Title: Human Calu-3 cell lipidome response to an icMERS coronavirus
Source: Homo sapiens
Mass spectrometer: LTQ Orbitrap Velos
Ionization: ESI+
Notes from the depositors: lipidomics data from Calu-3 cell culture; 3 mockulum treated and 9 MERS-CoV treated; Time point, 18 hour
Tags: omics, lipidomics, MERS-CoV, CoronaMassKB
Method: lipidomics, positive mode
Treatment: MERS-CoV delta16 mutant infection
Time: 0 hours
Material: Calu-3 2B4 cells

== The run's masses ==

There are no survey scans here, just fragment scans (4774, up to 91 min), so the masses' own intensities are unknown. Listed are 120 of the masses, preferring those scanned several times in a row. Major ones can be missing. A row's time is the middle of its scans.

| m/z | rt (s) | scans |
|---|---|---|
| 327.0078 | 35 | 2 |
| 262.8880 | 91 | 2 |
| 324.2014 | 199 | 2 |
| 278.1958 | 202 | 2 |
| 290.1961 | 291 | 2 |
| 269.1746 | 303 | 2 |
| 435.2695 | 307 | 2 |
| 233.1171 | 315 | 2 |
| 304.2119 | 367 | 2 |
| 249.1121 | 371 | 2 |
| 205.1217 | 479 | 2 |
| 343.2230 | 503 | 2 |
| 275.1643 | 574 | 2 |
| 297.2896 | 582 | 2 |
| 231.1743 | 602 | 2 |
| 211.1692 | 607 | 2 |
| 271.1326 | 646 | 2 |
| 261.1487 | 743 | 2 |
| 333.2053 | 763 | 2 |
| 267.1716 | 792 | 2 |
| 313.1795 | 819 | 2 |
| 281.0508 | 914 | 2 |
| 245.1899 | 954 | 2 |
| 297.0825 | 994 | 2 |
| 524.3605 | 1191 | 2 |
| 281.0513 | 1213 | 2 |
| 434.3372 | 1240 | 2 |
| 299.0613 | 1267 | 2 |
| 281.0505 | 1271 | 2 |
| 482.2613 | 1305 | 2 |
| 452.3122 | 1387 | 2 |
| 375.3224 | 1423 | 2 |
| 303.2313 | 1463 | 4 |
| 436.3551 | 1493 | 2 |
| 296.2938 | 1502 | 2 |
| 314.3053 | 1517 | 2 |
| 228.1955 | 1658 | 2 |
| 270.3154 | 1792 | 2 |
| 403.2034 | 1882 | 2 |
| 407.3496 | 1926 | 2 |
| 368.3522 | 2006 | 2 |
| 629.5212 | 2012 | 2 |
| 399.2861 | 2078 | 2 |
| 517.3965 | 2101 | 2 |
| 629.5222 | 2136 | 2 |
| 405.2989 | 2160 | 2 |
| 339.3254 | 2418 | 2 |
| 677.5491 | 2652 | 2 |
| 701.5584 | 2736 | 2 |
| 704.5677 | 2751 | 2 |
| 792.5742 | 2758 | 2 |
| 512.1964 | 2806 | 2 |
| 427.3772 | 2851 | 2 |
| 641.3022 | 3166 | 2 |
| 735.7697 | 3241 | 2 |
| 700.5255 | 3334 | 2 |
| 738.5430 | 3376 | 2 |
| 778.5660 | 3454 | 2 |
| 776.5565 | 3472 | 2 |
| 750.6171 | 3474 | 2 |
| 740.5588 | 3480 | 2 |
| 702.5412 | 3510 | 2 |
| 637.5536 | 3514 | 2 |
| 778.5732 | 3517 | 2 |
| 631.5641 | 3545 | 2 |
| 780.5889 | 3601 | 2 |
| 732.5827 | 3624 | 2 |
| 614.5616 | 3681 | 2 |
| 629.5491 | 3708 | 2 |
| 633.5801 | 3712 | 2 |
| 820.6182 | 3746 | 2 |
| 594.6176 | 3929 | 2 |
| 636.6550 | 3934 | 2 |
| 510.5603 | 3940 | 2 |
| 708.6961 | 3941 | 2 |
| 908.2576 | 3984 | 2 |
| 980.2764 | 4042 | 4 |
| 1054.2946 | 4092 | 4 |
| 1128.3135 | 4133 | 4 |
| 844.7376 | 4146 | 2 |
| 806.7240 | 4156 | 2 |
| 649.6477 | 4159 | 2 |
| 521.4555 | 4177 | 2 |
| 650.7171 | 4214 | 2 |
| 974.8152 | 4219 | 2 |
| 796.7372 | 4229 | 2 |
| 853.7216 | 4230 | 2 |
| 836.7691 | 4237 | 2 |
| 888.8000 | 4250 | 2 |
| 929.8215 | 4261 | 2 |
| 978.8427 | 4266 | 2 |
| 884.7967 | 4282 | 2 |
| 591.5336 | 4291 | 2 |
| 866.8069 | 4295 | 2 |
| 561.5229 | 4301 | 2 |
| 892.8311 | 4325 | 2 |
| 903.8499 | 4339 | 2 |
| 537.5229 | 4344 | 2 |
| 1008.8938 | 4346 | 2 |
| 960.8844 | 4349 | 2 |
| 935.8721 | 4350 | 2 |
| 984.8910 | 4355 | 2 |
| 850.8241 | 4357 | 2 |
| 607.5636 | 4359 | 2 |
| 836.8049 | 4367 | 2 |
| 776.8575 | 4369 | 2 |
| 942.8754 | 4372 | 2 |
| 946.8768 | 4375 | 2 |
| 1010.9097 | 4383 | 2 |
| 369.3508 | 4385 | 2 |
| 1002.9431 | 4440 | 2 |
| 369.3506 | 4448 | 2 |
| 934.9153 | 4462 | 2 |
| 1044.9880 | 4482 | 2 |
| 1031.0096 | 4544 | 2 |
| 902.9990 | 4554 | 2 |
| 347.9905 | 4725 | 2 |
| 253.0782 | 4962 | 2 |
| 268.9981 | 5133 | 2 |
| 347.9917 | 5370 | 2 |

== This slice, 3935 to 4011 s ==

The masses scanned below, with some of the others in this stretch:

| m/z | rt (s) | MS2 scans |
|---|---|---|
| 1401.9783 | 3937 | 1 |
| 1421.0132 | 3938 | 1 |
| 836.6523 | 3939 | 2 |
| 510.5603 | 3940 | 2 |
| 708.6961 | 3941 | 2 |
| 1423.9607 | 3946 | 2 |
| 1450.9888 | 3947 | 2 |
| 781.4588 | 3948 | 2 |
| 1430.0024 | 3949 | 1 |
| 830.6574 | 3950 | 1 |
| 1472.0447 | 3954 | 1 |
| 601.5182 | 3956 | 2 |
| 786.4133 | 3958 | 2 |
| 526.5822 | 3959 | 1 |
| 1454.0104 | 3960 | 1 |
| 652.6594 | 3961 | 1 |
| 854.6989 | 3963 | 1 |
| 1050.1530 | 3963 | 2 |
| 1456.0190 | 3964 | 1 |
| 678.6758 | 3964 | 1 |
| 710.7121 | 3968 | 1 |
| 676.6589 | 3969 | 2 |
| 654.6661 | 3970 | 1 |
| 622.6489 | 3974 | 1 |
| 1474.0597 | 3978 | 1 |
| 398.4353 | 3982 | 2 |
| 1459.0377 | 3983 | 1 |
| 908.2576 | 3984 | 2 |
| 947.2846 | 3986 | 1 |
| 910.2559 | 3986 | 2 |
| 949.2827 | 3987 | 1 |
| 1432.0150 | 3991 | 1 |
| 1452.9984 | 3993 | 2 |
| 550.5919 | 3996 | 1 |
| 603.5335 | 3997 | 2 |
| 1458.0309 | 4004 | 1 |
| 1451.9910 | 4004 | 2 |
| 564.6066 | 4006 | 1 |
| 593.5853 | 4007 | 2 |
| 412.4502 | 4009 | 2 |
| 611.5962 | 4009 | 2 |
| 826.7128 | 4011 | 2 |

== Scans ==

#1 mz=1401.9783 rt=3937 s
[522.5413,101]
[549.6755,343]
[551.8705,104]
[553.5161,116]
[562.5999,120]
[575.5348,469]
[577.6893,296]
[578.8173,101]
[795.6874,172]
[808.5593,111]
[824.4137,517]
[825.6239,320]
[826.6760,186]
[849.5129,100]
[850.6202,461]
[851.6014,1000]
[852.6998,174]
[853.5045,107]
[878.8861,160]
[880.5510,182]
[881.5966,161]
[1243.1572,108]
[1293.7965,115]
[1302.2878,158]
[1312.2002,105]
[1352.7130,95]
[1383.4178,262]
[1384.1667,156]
Ion formula probably C77H143O17P2+. Another ion of the same compound would help confirm this. Much of the strong signal is not assigned to this ion.

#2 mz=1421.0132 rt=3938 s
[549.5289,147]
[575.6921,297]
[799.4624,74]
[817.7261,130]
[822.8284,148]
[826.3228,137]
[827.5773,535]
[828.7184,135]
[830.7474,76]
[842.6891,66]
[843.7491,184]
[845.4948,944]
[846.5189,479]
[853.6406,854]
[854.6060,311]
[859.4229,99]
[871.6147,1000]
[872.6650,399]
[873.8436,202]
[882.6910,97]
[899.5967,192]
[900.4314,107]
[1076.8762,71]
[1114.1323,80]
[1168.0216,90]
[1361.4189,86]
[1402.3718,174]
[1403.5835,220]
Ion formula probably C77H146NO17P2+. The selected precursor is its M+2 isotope peak.

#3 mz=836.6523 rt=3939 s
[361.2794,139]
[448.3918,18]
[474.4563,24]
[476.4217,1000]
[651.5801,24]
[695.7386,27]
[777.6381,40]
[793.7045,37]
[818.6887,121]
Composition C49H91NO7P+; not identified further. Confidence 0.96. Likely class: Glycerophospholipids. A better scan would help confirm this.
Peaks: 476.4217 C27H59NO3P+

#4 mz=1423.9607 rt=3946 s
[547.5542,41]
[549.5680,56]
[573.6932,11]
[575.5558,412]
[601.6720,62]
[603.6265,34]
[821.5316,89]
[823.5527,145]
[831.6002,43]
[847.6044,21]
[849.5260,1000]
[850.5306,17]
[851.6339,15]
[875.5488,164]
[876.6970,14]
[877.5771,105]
Ion formula probably C77H142NaO17P2+. A better scan would help confirm this. Much of the strong signal is not assigned to this ion.

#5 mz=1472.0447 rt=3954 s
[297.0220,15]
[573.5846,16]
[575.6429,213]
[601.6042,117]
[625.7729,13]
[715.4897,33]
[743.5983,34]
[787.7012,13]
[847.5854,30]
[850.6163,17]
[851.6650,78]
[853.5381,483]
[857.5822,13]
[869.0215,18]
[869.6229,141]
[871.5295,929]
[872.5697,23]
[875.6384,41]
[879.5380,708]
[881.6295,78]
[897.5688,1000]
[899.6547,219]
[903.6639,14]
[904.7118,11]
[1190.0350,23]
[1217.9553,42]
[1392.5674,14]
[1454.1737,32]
Ion formula probably C81H150NO17P2+. The selected precursor is its M+1 isotope peak.

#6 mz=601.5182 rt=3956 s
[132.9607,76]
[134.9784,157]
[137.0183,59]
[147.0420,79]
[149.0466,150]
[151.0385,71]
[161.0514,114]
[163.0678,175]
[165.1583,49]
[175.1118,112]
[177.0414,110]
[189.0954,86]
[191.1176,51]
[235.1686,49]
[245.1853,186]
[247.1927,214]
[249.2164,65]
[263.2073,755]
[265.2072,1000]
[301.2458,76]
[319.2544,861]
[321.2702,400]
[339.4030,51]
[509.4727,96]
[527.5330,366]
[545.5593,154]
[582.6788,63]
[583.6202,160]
Ion formula probably C39H69O4+. A better scan would help confirm this. Much of the strong signal is not assigned to this ion.

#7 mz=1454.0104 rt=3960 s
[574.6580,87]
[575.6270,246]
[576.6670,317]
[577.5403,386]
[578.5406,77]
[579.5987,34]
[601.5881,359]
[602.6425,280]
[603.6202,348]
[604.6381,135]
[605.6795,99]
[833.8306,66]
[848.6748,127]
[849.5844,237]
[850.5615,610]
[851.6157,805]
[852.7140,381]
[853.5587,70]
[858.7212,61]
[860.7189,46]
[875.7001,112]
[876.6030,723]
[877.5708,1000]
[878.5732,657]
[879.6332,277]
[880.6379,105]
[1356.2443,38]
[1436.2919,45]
Ion formula probably C81H147O17P2+. Another ion of the same compound would help confirm this. Much of the strong signal is not assigned to this ion.

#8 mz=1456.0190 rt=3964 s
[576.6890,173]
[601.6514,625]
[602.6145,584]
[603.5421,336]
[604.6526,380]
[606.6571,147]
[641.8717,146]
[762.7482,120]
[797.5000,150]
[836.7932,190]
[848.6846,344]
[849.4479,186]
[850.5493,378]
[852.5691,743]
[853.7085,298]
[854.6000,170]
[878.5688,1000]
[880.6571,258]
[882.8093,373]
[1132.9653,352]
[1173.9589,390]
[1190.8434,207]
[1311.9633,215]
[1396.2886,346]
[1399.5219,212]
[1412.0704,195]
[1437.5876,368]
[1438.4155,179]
Ion formula probably C81H149O17P2+. Another ion of the same compound would help confirm this. Much of the strong signal is not assigned to this ion.

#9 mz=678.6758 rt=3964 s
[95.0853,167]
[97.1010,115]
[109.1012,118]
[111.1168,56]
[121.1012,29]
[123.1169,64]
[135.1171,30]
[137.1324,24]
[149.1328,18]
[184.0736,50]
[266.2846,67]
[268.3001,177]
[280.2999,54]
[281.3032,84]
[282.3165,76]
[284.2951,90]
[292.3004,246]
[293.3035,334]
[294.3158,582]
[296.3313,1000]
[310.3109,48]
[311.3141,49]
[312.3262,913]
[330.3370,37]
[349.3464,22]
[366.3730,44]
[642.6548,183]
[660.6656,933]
Tentatively the lipid Cer 44:1;O2 (C44H87NO3, [M+H]+). Confidence 0.65.
Peaks: 95.0853 C7H11+; 97.1010 C7H13+; 109.1012 C8H13+; 111.1168 C8H15+; 123.1169 C9H15+; 266.2846 C18H36N+; 268.3001 C18H38N+; 280.2999 C19H38N+; 282.3165 C19H40N+; 284.2951 C18H38NO+; 292.3004 C20H38N+; 294.3158 C20H40N+; 296.3313 C20H42N+; 310.3109 C20H40NO+; 312.3262 C20H42NO+; 366.3730 C24H48NO+; 642.6548 C44H84NO+; 660.6656 C44H86NO2+

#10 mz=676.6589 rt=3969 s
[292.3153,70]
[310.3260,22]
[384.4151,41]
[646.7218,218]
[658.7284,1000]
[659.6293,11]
Likely inorganic or metal-containing ion. Confidence 0.80.

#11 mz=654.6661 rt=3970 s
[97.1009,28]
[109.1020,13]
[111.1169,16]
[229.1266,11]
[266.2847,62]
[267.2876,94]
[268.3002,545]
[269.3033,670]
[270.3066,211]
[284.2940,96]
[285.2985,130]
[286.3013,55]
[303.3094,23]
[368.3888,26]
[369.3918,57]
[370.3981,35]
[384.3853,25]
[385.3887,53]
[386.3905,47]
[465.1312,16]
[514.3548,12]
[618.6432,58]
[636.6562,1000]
Composition C42H86NO3+; not identified further. The selected precursor is its M+2 isotope peak.

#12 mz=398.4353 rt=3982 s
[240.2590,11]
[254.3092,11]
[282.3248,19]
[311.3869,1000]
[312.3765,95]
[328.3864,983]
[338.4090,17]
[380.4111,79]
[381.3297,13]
Composition C26H56NO+; not identified further. A better scan would help confirm this. Much of the strong signal is not assigned to this ion.

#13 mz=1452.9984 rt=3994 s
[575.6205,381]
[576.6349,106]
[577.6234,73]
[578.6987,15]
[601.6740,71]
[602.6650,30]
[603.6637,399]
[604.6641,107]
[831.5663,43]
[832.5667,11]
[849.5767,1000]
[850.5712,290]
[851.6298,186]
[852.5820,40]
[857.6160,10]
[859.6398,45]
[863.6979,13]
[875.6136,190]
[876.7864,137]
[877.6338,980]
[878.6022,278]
Ion formula probably C79H146NaO17P2+. The selected precursor is its M+1 isotope peak.

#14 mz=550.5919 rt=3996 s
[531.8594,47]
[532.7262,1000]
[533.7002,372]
Composition C37H76NO+; not identified further. A better scan would help confirm this.

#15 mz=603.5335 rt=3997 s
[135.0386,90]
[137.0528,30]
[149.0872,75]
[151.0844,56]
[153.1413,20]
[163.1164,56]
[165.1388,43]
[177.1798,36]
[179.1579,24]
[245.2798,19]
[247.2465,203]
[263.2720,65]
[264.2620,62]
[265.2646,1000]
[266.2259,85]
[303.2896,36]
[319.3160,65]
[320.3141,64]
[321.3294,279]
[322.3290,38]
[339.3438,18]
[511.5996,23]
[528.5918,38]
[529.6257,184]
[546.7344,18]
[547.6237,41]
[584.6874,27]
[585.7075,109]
Ion formula probably C39H71O4+. Much of the strong signal is not assigned to this ion.

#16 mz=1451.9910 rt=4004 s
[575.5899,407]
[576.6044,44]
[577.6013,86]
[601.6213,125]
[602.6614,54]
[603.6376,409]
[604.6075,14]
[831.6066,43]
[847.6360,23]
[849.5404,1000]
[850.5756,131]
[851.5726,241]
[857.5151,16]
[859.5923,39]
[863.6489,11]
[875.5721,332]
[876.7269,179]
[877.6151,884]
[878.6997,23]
Ion formula probably C79H146NaO17P2+. A better scan would help confirm this. Much of the strong signal is not assigned to this ion.

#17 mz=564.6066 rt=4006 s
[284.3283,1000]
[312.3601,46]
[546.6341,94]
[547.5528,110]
Composition C38H78NO+; not identified further. A better scan would help confirm this.

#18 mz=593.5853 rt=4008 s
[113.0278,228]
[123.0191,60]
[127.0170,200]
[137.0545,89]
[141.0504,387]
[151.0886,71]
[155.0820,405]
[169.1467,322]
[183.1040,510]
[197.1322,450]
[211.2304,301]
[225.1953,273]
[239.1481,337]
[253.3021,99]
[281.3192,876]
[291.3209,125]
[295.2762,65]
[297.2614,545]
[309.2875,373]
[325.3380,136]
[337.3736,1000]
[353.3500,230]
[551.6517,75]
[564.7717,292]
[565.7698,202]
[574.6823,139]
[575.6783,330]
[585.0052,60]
Ion formula probably C39H77O3+. A better scan would help confirm this. Much of the strong signal is not assigned to this ion.

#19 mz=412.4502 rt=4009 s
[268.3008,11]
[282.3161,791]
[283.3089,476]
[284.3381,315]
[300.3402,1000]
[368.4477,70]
Ion formula probably C27H58NO+.

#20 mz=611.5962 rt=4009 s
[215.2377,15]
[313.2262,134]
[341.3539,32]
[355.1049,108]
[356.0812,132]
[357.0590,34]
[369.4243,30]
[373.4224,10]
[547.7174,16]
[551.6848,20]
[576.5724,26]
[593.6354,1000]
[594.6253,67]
Composition C39H79O4+; not identified further. A better scan would help confirm this. Much of the strong signal is not assigned to this ion.

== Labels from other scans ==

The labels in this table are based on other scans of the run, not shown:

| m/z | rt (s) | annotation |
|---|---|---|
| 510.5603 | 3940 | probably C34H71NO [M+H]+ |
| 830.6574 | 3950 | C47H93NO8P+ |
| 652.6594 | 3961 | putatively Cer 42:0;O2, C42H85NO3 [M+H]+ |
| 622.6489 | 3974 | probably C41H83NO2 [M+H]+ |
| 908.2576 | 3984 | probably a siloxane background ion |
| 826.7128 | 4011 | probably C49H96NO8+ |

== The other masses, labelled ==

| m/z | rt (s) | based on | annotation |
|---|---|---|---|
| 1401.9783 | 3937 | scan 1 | tentatively C77H143O17P2+ (the spectrum may be mixed) |
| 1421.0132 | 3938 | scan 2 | perhaps an isotope peak of C77H146NO17P2+ |
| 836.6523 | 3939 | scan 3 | probably C49H91NO7P+ |
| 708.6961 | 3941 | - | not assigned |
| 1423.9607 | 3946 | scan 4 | tentatively C77H142NaO17P2+ (the spectrum may be mixed) |
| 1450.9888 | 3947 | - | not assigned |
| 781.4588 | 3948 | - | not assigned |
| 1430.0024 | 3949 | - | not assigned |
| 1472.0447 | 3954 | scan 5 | perhaps an isotope peak of C81H150NO17P2+ |
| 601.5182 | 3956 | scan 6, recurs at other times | tentatively C39H69O4+ (the spectrum may be mixed) (perhaps background, or a peak's tail) |
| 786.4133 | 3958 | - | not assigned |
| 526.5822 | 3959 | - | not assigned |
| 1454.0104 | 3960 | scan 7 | tentatively C81H147O17P2+ (the spectrum may be mixed) |
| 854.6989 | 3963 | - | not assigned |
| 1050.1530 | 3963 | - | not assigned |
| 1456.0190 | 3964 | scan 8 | tentatively C81H149O17P2+ (the spectrum may be mixed) |
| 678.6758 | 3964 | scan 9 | tentatively Cer 44:1;O2, C44H87NO3 [M+H]+ |
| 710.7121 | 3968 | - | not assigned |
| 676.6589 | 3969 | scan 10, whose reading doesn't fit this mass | not assigned |
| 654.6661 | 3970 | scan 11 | perhaps an isotope peak of C42H86NO3+ |
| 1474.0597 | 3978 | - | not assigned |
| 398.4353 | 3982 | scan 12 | probably C26H56NO+ (the spectrum may be mixed) |
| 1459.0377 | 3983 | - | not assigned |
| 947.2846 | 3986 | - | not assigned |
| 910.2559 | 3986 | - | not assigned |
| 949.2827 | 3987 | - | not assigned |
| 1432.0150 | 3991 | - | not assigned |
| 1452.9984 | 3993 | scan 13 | perhaps an isotope peak of C79H146NaO17P2+ |
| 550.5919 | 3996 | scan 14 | probably C37H76NO+ |
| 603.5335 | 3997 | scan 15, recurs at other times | tentatively C39H71O4+ (the spectrum may be mixed) (perhaps background, or a peak's tail) |
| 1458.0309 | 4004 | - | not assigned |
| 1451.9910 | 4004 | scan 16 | tentatively C79H146NaO17P2+ (the spectrum may be mixed) |
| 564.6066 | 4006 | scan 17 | probably C38H78NO+ |
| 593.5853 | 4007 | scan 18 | tentatively C39H77O3+ (the spectrum may be mixed) |
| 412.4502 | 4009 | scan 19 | tentatively C27H58NO+ |
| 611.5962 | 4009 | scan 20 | probably C39H79O4+ (the spectrum may be mixed) |